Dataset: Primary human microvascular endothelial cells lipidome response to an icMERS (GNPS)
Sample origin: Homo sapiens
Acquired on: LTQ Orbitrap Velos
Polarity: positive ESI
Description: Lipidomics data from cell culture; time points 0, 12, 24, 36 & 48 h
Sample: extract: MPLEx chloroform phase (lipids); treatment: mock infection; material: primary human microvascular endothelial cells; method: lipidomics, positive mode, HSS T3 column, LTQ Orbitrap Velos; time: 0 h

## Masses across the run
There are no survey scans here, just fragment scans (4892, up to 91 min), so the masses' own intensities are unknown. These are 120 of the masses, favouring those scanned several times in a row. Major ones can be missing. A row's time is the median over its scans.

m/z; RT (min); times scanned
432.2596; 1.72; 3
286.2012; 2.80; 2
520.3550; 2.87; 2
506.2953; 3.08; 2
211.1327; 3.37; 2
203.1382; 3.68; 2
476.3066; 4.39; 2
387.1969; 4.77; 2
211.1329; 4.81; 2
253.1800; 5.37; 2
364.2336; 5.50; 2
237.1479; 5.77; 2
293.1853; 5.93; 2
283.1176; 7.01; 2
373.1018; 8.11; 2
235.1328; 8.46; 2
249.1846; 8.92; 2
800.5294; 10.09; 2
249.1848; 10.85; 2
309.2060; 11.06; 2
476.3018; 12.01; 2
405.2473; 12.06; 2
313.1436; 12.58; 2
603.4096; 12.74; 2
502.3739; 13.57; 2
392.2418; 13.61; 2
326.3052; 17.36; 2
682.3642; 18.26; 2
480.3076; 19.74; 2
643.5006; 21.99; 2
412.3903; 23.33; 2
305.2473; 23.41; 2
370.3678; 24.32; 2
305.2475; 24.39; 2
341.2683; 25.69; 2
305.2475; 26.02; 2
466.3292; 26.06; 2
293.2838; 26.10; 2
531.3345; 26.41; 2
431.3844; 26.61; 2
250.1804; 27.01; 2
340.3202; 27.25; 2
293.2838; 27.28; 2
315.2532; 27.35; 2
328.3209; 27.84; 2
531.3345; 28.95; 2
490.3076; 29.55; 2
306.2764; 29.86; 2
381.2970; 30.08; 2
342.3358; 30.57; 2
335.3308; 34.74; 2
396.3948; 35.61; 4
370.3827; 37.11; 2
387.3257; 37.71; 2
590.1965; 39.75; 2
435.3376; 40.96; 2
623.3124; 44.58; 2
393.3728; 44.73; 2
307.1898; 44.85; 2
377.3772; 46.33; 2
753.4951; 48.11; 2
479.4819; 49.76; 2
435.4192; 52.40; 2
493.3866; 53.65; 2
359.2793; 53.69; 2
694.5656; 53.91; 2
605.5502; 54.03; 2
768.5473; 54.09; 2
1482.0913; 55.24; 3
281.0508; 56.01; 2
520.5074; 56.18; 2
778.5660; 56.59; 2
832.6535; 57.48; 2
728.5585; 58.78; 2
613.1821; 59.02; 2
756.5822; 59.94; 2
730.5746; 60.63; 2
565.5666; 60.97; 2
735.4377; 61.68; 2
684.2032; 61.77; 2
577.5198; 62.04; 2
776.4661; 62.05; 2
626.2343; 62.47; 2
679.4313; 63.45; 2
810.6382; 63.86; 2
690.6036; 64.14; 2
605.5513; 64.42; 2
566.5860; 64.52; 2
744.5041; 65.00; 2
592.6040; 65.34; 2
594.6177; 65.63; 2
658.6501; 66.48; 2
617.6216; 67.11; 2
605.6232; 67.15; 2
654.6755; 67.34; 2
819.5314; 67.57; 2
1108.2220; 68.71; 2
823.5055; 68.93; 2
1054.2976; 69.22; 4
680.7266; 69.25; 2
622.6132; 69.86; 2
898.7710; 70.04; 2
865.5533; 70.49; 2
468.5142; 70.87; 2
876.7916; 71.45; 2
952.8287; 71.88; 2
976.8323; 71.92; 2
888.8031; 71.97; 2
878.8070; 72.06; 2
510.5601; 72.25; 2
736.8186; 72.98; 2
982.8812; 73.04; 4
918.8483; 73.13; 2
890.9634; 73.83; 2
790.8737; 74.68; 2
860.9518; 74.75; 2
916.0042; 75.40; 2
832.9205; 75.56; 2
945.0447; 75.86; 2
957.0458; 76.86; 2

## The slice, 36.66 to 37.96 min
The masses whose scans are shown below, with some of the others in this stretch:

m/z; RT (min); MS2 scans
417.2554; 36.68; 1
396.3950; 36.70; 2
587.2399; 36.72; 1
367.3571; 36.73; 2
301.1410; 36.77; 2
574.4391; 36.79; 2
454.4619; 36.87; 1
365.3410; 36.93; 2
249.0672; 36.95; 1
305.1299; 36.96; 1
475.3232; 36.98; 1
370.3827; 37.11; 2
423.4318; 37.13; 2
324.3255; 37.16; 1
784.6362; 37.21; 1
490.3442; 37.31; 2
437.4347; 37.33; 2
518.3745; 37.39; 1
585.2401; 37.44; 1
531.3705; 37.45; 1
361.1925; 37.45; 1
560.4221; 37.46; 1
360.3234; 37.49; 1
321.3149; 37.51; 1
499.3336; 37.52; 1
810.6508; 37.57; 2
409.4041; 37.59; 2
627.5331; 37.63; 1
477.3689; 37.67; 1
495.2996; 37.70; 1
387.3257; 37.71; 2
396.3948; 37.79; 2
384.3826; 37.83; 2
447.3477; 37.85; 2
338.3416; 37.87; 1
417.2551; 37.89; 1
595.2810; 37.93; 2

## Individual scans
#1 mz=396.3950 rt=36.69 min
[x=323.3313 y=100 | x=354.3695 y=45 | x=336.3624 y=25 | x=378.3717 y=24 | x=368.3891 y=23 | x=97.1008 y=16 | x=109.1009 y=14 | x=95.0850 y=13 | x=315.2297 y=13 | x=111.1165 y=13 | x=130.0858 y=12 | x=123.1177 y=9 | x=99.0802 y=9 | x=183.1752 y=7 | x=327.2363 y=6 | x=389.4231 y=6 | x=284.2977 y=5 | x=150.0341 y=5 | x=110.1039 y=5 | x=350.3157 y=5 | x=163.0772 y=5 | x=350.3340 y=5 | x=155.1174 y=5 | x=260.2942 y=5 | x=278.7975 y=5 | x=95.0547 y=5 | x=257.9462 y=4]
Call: Small ions: 111.1165 C8H15+, 109.1009 C8H13+, 97.1008 C7H13+, 95.0850 C7H11+. Formula: undetermined. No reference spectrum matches.

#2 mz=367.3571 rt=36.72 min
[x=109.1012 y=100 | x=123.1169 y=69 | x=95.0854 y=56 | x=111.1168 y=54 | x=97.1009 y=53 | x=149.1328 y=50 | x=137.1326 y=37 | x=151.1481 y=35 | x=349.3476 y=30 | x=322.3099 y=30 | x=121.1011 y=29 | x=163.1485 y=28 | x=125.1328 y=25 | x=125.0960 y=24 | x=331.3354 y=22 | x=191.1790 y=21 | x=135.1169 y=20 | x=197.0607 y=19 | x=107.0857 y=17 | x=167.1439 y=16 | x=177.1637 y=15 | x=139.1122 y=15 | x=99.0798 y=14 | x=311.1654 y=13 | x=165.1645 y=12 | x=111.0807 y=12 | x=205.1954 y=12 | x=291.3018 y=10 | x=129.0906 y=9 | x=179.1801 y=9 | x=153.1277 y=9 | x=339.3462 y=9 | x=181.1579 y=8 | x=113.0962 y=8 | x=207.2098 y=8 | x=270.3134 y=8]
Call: Ion C24H47O2+, likely [M+H]+ of C24H46O2; structure open. Confidence 0.94.
Assigned peaks: 95.0854 C7H11+ | 97.1009 C7H13+ | 99.0798 C6H11O+ | 107.0857 C8H11+ | 109.1012 C8H13+ | 111.0807 C7H11O+ | 111.1168 C8H15+ | 113.0962 C7H13O+ | 121.1011 C9H13+ | 123.1169 C9H15+ | 125.0960 C8H13O+ | 125.1328 C9H17+ | 129.0906 C7H13O2+ | 135.1169 C10H15+ | 137.1326 C10H17+ | 139.1122 C9H15O+ | 149.1328 C11H17+ | 151.1481 C11H19+ | 153.1277 C10H17O+ | 163.1485 C12H19+ | 165.1645 C12H21+ | 167.1439 C11H19O+ | 177.1637 C13H21+ | 179.1801 C13H23+ | 181.1579 C12H21O+ | 191.1790 C14H23+ | 331.3354 C24H43+ | 349.3476 C24H45O+

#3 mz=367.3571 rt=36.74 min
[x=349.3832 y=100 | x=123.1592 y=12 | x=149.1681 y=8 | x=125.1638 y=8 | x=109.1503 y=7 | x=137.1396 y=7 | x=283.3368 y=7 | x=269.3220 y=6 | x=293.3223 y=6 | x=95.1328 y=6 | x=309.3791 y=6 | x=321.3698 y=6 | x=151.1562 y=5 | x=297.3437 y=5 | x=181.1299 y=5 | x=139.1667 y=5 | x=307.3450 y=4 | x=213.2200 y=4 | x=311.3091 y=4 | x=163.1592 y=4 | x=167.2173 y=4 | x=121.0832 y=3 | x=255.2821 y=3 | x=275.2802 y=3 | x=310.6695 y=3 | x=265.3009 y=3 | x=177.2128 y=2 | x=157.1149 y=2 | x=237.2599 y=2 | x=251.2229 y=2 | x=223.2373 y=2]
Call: Tentative composition C24H47O2+. Some main peaks are unassigned, so the spectrum may be mixed.

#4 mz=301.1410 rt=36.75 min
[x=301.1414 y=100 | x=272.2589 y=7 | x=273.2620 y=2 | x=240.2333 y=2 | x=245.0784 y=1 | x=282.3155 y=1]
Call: Tentative composition C16H22NaO4+.

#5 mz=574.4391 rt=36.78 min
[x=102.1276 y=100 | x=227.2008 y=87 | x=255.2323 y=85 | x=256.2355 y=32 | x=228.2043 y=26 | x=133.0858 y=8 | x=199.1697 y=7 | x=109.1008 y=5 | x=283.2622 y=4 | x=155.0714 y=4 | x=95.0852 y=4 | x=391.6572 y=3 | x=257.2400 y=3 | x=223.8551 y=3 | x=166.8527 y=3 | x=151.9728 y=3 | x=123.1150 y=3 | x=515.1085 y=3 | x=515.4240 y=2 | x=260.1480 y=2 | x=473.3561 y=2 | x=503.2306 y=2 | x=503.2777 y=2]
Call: Small ions: 133.0858 C6H13O3+, 102.1276 C6H16N+. Formula: undetermined. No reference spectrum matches.

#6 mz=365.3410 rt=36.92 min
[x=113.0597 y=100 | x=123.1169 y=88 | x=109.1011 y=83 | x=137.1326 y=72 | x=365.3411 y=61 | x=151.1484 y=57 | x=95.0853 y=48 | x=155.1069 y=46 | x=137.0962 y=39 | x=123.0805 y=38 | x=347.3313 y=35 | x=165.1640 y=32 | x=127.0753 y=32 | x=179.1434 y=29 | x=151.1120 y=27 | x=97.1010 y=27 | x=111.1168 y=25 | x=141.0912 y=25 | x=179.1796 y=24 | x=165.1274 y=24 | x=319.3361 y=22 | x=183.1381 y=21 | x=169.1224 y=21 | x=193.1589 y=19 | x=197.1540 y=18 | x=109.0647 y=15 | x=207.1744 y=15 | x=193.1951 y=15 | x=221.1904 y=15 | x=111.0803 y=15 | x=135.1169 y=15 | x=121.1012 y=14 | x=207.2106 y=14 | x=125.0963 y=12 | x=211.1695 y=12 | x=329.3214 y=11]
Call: Ion formula C24H45O2+; adduct and structure open. Confidence 0.96.
Assigned peaks: 95.0853 C7H11+ | 97.1010 C7H13+ | 109.0647 C7H9O+ | 109.1011 C8H13+ | 111.0803 C7H11O+ | 111.1168 C8H15+ | 113.0597 C6H9O2+ | 121.1012 C9H13+ | 123.0805 C8H11O+ | 123.1169 C9H15+ | 125.0963 C8H13O+ | 127.0753 C7H11O2+ | 135.1169 C10H15+ | 137.0962 C9H13O+ | 137.1326 C10H17+ | 141.0912 C8H13O2+ | 151.1120 C10H15O+ | 151.1484 C11H19+ | 155.1069 C9H15O2+ | 165.1274 C11H17O+ | 165.1640 C12H21+ | 169.1224 C10H17O2+ | 179.1434 C12H19O+ | 179.1796 C13H23+ | 183.1381 C11H19O2+ | 193.1589 C13H21O+ | 193.1951 C14H25+ | 197.1540 C12H21O2+ | 207.1744 C14H23O+ | 207.2106 C15H27+ | 211.1695 C13H23O2+ | 221.1904 C15H25O+ | 319.3361 C23H43+ | 329.3214 C24H41+ | 347.3313 C24H43O+ | 365.3411 precursor

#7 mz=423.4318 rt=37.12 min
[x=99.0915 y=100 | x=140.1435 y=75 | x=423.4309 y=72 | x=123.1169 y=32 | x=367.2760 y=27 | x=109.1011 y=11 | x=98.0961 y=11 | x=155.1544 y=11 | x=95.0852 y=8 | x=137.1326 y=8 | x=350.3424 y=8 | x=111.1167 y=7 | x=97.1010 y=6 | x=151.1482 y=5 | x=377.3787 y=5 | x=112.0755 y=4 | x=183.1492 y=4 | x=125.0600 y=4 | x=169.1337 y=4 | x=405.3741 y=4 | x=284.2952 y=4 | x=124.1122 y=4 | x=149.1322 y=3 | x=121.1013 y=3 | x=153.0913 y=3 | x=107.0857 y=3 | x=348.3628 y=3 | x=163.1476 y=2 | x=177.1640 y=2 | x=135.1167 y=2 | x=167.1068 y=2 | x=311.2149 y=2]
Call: [M+H]+ of C27H54N2O; a weak lead is N-(2,2,6,6-tetramethylpiperidin-4-yl)octadecanamide, CCCCCCCCCCCCCCCCCC(=O)NC1CC(C)(C)NC(C)(C)C1 or something close to it. Confidence 0.63.
Assigned peaks: 95.0852 C7H11+ | 97.1010 C7H13+ | 98.0961 C6H12N+ | 99.0915 C5H11N2+ | 109.1011 C8H13+ | 111.1167 C8H15+ | 112.0755 C6H10NO+ | 123.1169 C9H15+ | 137.1326 C10H17+ | 140.1435 C9H18N+ | 151.1482 C11H19+ | 155.1544 C9H19N2+ | 169.1337 C9H17N2O+ | 183.1492 C10H19N2O+ | 284.2952 C18H38NO+ | 350.3424 C23H44NO+ | 377.3787 C26H49O+ | 423.4309 precursor

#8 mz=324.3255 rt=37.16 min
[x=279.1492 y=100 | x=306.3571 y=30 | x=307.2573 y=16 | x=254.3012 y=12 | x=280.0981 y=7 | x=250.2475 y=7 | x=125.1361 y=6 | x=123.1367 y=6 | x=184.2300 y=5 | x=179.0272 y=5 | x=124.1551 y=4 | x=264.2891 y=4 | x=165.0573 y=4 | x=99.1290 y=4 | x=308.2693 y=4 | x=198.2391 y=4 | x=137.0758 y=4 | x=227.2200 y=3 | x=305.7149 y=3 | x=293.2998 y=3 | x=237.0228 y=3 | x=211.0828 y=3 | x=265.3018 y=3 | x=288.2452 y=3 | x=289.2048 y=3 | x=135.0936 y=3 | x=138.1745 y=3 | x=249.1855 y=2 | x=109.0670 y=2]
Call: Tentative composition C21H42NO+. This scan alone may not settle the call. Some main peaks are unassigned, so the spectrum may be mixed.

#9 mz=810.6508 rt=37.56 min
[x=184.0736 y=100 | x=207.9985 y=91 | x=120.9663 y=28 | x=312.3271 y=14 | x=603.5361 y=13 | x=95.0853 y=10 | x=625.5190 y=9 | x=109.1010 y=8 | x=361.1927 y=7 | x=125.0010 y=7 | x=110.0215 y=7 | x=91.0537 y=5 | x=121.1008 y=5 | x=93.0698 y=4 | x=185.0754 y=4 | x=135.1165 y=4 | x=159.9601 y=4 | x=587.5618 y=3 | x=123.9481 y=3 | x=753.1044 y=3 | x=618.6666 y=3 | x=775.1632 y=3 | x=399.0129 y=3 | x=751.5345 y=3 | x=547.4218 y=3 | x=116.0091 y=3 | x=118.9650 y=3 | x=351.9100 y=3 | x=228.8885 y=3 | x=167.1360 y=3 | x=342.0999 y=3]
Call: Small ions: 109.1010 C8H13+, 95.0853 C7H11+. Formula: undetermined. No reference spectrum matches.

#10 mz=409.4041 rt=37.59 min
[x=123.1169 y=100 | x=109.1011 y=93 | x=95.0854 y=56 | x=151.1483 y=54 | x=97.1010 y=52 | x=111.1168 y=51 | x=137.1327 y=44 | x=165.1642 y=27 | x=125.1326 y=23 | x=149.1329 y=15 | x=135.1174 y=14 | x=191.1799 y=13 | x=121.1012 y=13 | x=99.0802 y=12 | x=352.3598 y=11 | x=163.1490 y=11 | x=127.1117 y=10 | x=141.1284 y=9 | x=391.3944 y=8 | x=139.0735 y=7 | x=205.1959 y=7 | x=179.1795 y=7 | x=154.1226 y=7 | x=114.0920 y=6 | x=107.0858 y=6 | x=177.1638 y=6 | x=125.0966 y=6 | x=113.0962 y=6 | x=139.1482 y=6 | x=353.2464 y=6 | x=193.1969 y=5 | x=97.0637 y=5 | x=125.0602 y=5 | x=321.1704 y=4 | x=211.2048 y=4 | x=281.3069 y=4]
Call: Ion C27H53O2+, likely [M+H]+ of C27H52O2; structure open. Confidence 0.94.
Assigned peaks: 95.0854 C7H11+ | 97.1010 C7H13+ | 99.0802 C6H11O+ | 107.0858 C8H11+ | 109.1011 C8H13+ | 111.1168 C8H15+ | 113.0962 C7H13O+ | 121.1012 C9H13+ | 123.1169 C9H15+ | 125.0966 C8H13O+ | 125.1326 C9H17+ | 127.1117 C8H15O+ | 135.1174 C10H15+ | 137.1327 C10H17+ | 139.1482 C10H19+ | 141.1284 C9H17O+ | 149.1329 C11H17+ | 151.1483 C11H19+ | 163.1490 C12H19+ | 165.1642 C12H21+ | 177.1638 C13H21+ | 179.1795 C13H23+ | 191.1799 C14H23+ | 205.1959 C15H25+ | 391.3944 C27H51O+

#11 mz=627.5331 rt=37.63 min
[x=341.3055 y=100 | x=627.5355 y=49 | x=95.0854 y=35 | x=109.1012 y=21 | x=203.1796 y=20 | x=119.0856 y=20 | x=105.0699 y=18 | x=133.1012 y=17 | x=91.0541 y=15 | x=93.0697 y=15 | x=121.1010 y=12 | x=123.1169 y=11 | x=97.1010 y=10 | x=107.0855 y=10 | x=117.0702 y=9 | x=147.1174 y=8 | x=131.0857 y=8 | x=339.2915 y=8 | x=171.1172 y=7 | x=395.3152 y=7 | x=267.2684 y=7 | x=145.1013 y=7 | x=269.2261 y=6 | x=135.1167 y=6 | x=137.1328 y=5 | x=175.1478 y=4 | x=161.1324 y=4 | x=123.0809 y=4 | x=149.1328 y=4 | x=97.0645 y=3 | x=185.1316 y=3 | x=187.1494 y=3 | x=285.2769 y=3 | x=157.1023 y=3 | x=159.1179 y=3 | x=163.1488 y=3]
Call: Ion C41H71O4+, likely [M+H-H2O]+ of C41H72O5; structure open. Confidence 0.95. Likely class: Glycerolipids.
Assigned peaks: 91.0541 C7H7+ | 93.0697 C7H9+ | 95.0854 C7H11+ | 97.1010 C7H13+ | 105.0699 C8H9+ | 107.0855 C8H11+ | 109.1012 C8H13+ | 117.0702 C9H9+ | 119.0856 C9H11+ | 121.1010 C9H13+ | 123.1169 C9H15+ | 131.0857 C10H11+ | 133.1012 C10H13+ | 135.1167 C10H15+ | 137.1328 C10H17+ | 145.1013 C11H13+ | 147.1174 C11H15+ | 161.1324 C12H17+ | 171.1172 C13H15+ | 175.1478 C13H19+ | 203.1796 C15H23+ | 267.2684 C18H35O+ | 269.2261 C20H29+ | 341.3055 C21H41O3+ | 395.3152 C24H43O4+ | 627.5355 precursor

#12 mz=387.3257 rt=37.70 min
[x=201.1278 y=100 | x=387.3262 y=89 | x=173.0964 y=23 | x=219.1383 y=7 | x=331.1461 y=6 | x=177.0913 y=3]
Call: Tentative composition C26H43O2+. Confidence 0.64.
Assigned peaks: 173.0964 C12H13O+ | 201.1278 C14H17O+ | 219.1383 C14H19O2+ | 387.3262 precursor

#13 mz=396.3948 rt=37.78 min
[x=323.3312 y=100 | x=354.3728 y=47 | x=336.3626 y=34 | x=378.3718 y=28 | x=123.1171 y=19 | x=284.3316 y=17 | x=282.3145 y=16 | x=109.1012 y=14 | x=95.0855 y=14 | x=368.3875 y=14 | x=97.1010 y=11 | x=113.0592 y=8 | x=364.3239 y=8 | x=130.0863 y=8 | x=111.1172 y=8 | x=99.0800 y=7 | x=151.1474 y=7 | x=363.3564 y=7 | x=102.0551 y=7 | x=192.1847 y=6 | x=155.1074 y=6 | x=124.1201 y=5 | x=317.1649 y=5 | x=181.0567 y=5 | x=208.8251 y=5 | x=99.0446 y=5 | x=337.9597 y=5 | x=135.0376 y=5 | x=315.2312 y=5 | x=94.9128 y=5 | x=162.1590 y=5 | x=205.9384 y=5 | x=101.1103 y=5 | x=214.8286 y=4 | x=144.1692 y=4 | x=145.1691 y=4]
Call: Small ions: 155.1074 C9H15O2+, 130.0863 C6H12NO2+, 123.1171 C9H15+, 111.1172 C8H15+, 109.1012 C8H13+, 102.0551 C4H8NO2+, 99.0446 C5H7O2+, 97.1010 C7H13+, 95.0855 C7H11+. Formula candidates: C24H50N3O+, score 0.23. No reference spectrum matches.

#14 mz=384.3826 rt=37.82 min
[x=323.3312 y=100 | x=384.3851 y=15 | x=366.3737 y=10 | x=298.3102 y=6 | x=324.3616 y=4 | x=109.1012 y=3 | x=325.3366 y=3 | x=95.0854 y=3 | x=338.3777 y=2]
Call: Ion C24H50NO2+, likely [M+H]+ of C24H49NO2; structure open. Confidence 0.81.
Assigned peaks: 298.3102 C19H40NO+ | 323.3312 C22H43O+ | 366.3737 C24H48NO+ | 384.3851 precursor
Candidates for C24H49NO2 [M+H]+, with the chance of each: 29% NAE 22:0, CCCCCCCCCCCCCCCCCCCCCC(=O)NCCO | 71% something else

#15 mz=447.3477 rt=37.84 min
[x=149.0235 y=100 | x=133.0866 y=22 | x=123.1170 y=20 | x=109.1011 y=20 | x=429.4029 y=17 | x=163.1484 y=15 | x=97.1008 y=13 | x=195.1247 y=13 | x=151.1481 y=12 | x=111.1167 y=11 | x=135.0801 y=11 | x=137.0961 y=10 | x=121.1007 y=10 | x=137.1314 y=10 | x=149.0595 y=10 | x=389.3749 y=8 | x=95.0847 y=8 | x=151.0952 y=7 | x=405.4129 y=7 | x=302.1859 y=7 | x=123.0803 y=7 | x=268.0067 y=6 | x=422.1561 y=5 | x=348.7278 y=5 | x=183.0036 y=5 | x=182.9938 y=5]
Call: Ion formula C28H47O4+; adduct and structure open. Confidence 0.91.
Assigned peaks: 95.0847 C7H11+ | 97.1008 C7H13+ | 109.1011 C8H13+ | 111.1167 C8H15+ | 121.1007 C9H13+ | 123.0803 C8H11O+ | 123.1170 C9H15+ | 135.0801 C9H11O+ | 137.0961 C9H13O+ | 149.0235 C8H5O3+ | 149.0595 C9H9O2+ | 151.1481 C11H19+ | 163.1484 C12H19+

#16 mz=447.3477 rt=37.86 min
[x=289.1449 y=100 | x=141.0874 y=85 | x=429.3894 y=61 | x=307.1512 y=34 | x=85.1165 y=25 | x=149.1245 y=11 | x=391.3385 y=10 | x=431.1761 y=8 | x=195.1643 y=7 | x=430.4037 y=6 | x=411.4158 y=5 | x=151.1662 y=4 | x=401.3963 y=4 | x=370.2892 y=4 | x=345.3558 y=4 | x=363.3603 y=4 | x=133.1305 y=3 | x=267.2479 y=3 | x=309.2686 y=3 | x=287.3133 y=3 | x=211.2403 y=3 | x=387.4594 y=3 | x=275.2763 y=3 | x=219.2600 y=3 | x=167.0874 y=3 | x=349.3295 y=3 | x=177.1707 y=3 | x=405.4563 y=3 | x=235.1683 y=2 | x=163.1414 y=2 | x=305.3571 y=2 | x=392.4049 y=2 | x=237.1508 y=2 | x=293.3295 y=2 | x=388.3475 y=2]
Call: Tentative composition C28H47O4+. This scan alone may not settle the call. Some main peaks are unassigned, so the spectrum may be mixed.

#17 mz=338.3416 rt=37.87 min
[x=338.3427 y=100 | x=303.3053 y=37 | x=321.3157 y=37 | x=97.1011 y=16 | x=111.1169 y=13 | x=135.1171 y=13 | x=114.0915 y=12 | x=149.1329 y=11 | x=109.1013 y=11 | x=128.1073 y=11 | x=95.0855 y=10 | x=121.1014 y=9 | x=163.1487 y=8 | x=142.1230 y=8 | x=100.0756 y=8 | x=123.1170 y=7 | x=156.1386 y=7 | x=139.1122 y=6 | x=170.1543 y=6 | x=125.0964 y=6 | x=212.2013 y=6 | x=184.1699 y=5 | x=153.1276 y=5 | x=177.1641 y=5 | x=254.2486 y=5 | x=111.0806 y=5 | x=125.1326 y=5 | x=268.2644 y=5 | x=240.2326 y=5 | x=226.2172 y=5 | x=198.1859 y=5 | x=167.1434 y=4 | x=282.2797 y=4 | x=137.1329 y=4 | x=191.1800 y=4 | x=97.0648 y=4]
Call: C22H43NO, seen as [M+H]+: FA 22:1 amide.
Assigned peaks: 97.1011 C7H13+ | 109.1013 C8H13+ | 111.1169 C8H15+ | 114.0915 C6H12NO+ | 121.1014 C9H13+ | 123.1170 C9H15+ | 125.1326 C9H17+ | 128.1073 C7H14NO+ | 135.1171 C10H15+ | 137.1329 C10H17+ | 139.1122 C9H15O+ | 142.1230 C8H16NO+ | 149.1329 C11H17+ | 153.1276 C10H17O+ | 156.1386 C9H18NO+ | 163.1487 C12H19+ | 167.1434 C11H19O+ | 170.1543 C10H20NO+ | 177.1641 C13H21+ | 184.1699 C11H22NO+ | 198.1859 C12H24NO+ | 212.2013 C13H26NO+ | 226.2172 C14H28NO+ | 240.2326 C15H30NO+ | 254.2486 C16H32NO+ | 268.2644 C17H34NO+ | 282.2797 C18H36NO+ | 303.3053 C22H39+ | 321.3157 C22H41O+ | 338.3427 precursor

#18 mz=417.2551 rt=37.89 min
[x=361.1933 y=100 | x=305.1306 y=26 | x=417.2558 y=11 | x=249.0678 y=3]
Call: Ion C25H38O3P+, likely [M+H]+ of C25H37O3P; structure open. Confidence 0.88. Likely class: Benzene and substituted derivatives.
Assigned peaks: 305.1306 C17H22O3P+ | 361.1933 C21H30O3P+ | 417.2558 precursor
Candidates for C25H37O3P [M+H]+, with the chance of each: 8% CC(C)(C)c1ccc(OP(C)(=O)Oc2ccc(C(C)(C)C)cc2C(C)(C)C)cc1 (in silico) | 5% Cc1ccc(OP(O)Oc2ccc(C(C)(C)C)cc2C(C)(C)C)c(C(C)(C)C)c1 | 4% Cc1cc(C(C)(C)C)ccc1OP(O)Oc1ccc(C(C)(C)C)cc1C(C)(C)C | 83% something else

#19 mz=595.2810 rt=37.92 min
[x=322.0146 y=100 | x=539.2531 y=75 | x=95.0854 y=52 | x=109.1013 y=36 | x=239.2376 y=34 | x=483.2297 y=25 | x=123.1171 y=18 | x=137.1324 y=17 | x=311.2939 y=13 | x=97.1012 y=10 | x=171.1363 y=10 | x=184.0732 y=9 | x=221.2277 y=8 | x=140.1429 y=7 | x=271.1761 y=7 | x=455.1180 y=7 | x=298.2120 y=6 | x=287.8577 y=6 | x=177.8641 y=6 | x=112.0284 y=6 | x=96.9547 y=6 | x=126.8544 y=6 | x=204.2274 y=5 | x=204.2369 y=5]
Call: Small ions: 140.1429 C9H18N+, 137.1324 C10H17+, 123.1171 C9H15+, 109.1013 C8H13+, 97.1012 C7H13+, 95.0854 C7H11+. Formula: undetermined. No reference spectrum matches.

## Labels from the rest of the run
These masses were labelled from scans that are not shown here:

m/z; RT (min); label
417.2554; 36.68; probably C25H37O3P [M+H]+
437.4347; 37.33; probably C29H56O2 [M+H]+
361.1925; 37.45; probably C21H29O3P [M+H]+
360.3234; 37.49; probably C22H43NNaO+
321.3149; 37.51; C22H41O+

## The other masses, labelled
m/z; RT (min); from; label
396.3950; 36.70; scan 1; not assigned
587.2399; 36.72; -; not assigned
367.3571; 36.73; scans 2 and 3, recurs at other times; probably C24H46O2 [M+H]+ (perhaps background, or a peak's tail)
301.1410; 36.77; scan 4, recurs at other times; tentatively C16H22NaO4+ (perhaps background, or a peak's tail)
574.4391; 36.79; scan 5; not assigned
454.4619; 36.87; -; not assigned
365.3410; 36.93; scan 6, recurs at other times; C24H45O2+ (perhaps background, or a peak's tail)
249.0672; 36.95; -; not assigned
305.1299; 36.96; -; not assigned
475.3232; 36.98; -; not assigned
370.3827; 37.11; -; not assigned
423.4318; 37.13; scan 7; tentatively N-(2,2,6,6-tetramethylpiperidin-4-yl)octadecanamide or an isomer, C27H54N2O [M+H]+, usually a lab contaminant
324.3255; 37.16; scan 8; tentatively C21H42NO+ (the spectrum may be mixed)
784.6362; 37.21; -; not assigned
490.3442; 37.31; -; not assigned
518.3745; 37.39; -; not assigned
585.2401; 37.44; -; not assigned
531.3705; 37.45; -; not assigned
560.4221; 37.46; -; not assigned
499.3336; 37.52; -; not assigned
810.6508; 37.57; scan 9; not assigned
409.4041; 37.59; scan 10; probably C27H52O2 [M+H]+
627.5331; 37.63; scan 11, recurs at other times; probably C41H72O5 [M+H-H2O]+ (perhaps background, or a peak's tail)
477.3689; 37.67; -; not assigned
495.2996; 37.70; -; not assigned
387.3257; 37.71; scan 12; tentatively C26H43O2+
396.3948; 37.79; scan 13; not assigned
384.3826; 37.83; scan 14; probably C24H49NO2 [M+H]+
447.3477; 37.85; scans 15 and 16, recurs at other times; C28H47O4+ (perhaps background, or a peak's tail)
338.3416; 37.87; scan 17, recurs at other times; putatively FA 22:1 amide, C22H43NO [M+H]+, usually a lab contaminant (perhaps background, or a peak's tail)
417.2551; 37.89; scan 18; probably C25H37O3P [M+H]+
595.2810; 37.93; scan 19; not assigned